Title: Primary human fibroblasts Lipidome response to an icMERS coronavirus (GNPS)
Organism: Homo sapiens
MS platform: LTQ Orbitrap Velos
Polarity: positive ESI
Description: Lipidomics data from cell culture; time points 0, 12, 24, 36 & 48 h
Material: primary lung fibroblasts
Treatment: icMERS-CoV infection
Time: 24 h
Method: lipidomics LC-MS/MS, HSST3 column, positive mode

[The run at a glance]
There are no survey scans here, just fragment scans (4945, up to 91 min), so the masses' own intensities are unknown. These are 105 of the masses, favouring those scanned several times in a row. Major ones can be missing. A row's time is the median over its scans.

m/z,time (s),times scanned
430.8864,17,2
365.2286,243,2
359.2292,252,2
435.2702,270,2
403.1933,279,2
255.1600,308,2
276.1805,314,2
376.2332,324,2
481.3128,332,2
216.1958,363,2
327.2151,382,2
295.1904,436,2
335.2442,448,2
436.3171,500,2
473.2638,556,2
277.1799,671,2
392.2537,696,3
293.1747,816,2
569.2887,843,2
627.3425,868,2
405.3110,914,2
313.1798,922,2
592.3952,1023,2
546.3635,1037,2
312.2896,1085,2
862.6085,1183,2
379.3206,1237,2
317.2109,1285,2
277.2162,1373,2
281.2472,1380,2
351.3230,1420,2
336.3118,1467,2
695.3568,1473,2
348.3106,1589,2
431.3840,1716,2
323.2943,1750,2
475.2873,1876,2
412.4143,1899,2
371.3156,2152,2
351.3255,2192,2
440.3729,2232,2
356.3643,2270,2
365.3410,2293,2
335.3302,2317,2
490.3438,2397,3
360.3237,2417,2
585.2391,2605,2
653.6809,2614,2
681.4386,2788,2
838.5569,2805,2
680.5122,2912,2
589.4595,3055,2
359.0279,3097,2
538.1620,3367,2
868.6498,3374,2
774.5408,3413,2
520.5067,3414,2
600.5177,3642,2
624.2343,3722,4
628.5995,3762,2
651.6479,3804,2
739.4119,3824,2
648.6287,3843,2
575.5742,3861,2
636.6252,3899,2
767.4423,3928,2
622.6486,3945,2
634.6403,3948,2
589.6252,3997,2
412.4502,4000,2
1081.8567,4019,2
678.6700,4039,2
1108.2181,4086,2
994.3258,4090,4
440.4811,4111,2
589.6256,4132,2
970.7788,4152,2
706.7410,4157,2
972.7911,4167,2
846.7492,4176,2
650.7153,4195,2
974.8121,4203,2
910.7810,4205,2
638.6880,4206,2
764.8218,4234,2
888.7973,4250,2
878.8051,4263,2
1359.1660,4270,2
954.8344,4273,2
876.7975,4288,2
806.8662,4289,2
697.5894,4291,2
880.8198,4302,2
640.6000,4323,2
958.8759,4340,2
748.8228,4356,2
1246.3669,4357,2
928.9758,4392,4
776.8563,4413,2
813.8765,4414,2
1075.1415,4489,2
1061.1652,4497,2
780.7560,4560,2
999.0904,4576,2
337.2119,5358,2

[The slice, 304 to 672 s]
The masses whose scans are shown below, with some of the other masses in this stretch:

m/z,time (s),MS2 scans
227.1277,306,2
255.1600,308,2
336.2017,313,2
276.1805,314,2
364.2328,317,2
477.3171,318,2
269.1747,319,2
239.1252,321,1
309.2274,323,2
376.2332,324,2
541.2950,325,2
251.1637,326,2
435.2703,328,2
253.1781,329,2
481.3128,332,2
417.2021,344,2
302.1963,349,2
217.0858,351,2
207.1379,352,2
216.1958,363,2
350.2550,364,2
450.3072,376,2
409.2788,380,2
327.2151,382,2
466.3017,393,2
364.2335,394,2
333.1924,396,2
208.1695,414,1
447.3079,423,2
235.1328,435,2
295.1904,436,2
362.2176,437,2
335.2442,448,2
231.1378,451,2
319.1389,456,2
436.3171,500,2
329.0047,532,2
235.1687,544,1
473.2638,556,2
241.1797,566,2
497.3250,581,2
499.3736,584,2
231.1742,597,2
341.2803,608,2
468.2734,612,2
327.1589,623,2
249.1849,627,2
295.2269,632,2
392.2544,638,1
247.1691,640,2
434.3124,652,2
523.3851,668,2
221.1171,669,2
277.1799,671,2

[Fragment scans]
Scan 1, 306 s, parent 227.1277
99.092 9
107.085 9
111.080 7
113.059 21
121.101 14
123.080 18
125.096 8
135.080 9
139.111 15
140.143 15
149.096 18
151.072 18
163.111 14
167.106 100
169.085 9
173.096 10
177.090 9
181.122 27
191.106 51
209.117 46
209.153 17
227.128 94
Likely formula C12H18O4 ([M+H]+, ion C12H19O4+).
Fragment ions:
- 227.128 C12H19O4+ precursor
- 209.117 C12H17O3+
- 191.106 C12H15O2+
- 181.122 C11H17O2+
- 177.090 C11H13O2+
- 173.096 C12H13O+
- 169.085 C9H13O3+
- 167.106 C10H15O2+
- 163.111 C11H15O+
- 149.096 C10H13O+
- 139.111 C9H15O+
- 135.080 C9H11O+
- 125.096 C8H13O+
- 123.080 C8H11O+
- 121.101 C9H13+
- 113.059 C6H9O2+
- 111.080 C7H11O+
- 107.085 C8H11+

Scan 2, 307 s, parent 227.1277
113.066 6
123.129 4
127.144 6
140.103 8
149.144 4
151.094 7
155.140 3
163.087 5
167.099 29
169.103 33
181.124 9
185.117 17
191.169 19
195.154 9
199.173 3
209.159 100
Composition C12H19O4+; not identified further. A better scan would help confirm this. Much of the strong signal is not assigned to this ion.

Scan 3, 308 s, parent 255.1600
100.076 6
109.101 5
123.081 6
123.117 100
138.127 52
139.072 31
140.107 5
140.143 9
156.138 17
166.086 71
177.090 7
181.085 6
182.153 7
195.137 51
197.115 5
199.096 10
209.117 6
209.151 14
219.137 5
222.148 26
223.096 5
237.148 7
Composition C14H23O4+; not identified further. A better scan would help confirm this.

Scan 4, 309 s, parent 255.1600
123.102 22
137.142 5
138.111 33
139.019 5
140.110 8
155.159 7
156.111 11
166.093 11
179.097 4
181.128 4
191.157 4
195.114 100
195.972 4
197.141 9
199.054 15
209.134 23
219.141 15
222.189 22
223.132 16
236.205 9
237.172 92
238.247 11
Tentative composition C14H23O4+. A better scan would help confirm this. Much of the strong signal is not assigned to this ion.

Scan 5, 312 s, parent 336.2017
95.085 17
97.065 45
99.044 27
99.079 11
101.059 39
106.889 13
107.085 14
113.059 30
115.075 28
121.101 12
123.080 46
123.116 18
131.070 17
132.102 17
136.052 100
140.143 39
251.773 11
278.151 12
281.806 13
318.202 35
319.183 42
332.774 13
Tentative composition C15H30NO7+. This ion alone may not settle the call.
Fragment ions:
- 140.143 C9H18N+
- 132.102 C6H14NO2+
- 131.070 C6H11O3+
- 123.116 C9H15+
- 123.080 C8H11O+
- 121.101 C9H13+
- 115.075 C6H11O2+
- 113.059 C6H9O2+
- 107.085 C8H11+
- 101.059 C5H9O2+
- 99.079 C6H11O+
- 99.044 C5H7O2+
- 97.065 C6H9O+
- 95.085 C7H11+

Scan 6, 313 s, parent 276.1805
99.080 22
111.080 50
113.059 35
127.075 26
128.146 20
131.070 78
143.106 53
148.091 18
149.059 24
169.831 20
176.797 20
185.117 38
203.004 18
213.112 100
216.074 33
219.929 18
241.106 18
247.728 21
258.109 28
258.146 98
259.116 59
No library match. Tentative formulas, best first: C13H26NO5+, score 0.27. Mass differences fit C3H9NO2 to 185.117.

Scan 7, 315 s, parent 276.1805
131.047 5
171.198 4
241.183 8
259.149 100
Tentative composition C13H26NO5+. This ion alone may not settle the call. Much of the strong signal is not assigned to this ion.

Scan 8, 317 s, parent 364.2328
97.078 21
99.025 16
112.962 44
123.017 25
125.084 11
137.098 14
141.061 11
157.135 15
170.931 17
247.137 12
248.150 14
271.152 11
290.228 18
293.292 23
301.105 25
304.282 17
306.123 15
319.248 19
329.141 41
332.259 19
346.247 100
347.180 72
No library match. No confident formula.

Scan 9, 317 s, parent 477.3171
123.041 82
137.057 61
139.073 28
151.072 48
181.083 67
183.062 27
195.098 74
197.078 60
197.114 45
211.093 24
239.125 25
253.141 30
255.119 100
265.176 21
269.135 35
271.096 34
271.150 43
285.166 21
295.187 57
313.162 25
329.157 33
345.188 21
Tentative composition C28H45O6+. The call may need more than this one scan. Much of the strong signal is not assigned to this ion.

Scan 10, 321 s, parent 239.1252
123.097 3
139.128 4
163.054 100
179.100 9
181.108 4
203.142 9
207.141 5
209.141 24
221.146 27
Tentative composition C11H20NaO4+. The call may need more than this one scan. Much of the strong signal is not assigned to this ion.

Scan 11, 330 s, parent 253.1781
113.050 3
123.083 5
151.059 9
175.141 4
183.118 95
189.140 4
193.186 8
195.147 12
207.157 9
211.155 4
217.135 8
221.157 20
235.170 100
Tentative composition C15H25O3+.
Fragment ions:
- 235.170 C15H23O2+
- 183.118 C14H15+

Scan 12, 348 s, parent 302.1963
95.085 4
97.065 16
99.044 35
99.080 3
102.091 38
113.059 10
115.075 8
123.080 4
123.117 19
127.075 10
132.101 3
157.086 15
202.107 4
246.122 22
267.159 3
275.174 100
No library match. Tentative formulas, best first: C15H28NO5+, score 0.43. Small ions: 123.117 C9H15+.

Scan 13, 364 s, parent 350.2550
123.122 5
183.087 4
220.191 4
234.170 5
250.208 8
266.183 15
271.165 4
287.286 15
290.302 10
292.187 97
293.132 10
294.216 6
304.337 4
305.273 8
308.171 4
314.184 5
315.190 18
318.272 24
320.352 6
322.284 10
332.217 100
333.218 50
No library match. No confident formula.

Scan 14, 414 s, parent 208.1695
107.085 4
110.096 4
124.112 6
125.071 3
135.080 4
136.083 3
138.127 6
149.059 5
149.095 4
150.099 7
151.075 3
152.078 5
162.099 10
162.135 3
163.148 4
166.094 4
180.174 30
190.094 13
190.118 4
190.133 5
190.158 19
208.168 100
Tentative composition C13H22NO+.
Fragment ions:
- 208.168 C13H22NO+ precursor
- 190.158 C13H20N+
- 180.174 C12H22N+
- 163.148 C12H19+
- 149.095 C10H13O+
- 138.127 C9H16N+
- 135.080 C9H11O+
- 124.112 C8H14N+
- 110.096 C7H12N+
- 107.085 C8H11+

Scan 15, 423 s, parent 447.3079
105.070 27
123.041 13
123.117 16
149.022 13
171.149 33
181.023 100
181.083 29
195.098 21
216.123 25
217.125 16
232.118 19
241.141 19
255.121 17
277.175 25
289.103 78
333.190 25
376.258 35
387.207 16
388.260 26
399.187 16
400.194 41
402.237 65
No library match. No confident formula. Small ions: 123.117 C9H15+, 105.070 C8H9+.

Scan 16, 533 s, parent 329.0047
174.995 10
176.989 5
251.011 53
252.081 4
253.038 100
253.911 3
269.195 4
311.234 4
Composition C10H14KN2O4S2+; not identified further. A better scan would help confirm this. Much of the strong signal is not assigned to this ion.

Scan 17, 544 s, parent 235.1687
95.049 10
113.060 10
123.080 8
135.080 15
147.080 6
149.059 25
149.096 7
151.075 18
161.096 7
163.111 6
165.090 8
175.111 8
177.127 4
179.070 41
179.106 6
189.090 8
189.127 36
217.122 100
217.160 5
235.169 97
Likely formula C15H22O2 ([M+H]+, ion C15H23O2+).

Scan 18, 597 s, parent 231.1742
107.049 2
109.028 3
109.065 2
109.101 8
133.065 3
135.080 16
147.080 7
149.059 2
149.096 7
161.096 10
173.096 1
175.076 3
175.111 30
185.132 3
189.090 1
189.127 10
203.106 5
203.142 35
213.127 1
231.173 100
Composition C16H23O+; not identified further.
Fragment ions:
- 231.173 C16H23O+ precursor
- 203.142 C14H19O+
- 189.127 C13H17O+
- 185.132 C14H17+
- 175.111 C12H15O+
- 161.096 C11H13O+
- 149.096 C10H13O+
- 147.080 C10H11O+
- 135.080 C9H11O+
- 133.065 C9H9O+
- 109.101 C8H13+
- 109.065 C7H9O+
- 107.049 C7H7O+

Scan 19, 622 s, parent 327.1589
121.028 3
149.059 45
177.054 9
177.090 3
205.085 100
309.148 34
Composition C20H23O4+; not identified further. Likely class: Organooxygen compounds.
Fragment ions:
- 309.148 C20H21O3+
- 205.085 C12H13O3+
- 177.054 C10H9O3+
- 149.059 C9H9O2+

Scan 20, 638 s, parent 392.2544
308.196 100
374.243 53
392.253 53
Likely formula C21H33N3O4 ([M+H]+, ion C21H34N3O4+). Likely class: Benzene and substituted derivatives.
Possible structures for C21H33N3O4 [M+H]+ (probability):
- CC(C)(C)C(=O)Nc1cc(NC(=O)C(C)(C)C)c(O)c(NC(=O)C(C)(C)C)c1 (in silico), p=0.04
- CC(C)CC(=O)Nc1cc(NC(=O)CC(C)C)c(O)c(NC(=O)CC(C)C)c1 (in silico), p=0.04
- CCCCC(=O)Nc1cc(NC(=O)CCCC)c(O)c(NC(=O)CCCC)c1 (in silico), p=0.03
- other, p=0.89
Fragment ions:
- 392.253 C21H34N3O4+ precursor
- 374.243 C21H32N3O3+
- 308.196 C16H26N3O3+

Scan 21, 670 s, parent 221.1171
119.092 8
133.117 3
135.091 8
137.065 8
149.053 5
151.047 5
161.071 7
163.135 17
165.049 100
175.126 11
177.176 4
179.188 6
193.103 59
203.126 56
Composition C13H17O3+; not identified further. A better scan would help confirm this. Much of the strong signal is not assigned to this ion.

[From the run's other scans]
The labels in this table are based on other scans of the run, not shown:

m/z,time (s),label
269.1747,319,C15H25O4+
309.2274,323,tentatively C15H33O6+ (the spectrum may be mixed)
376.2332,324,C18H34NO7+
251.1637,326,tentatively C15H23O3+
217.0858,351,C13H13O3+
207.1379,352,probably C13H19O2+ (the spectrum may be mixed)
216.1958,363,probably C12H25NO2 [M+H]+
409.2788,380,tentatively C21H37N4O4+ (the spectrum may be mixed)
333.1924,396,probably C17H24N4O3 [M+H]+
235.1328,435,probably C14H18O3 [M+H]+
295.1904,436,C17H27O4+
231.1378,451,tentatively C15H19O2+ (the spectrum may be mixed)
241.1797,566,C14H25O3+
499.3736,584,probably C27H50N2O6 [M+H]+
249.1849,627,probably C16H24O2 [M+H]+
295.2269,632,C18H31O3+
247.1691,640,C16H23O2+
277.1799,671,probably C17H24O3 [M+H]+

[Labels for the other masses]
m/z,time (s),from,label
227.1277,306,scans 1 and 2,probably C12H18O4 [M+H]+
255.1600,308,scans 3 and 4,probably C14H23O4+
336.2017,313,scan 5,tentatively C15H30NO7+
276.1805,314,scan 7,tentatively C13H26NO5+ (the spectrum may be mixed)
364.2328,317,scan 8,not assigned
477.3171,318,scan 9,tentatively C28H45O6+ (the spectrum may be mixed)
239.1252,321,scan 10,tentatively C11H20NaO4+ (the spectrum may be mixed)
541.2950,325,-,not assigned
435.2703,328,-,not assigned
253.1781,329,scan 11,tentatively C15H25O3+
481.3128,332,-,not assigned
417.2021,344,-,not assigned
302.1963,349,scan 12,not assigned
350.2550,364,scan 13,not assigned
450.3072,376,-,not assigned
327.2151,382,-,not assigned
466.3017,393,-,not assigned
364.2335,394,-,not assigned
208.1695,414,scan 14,tentatively C13H22NO+
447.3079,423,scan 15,not assigned
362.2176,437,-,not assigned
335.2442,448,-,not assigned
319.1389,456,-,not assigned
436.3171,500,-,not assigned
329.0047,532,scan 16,probably C10H14KN2O4S2+ (the spectrum may be mixed)
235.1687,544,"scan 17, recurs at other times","probably C15H22O2 [M+H]+ (perhaps background, or a peak's tail)"
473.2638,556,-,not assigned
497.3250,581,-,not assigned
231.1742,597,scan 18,C16H23O+
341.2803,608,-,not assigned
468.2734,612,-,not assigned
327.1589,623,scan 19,C20H23O4+
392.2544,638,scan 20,probably C21H33N3O4 [M+H]+
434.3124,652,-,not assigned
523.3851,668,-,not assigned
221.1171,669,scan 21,probably C13H17O3+ (the spectrum may be mixed)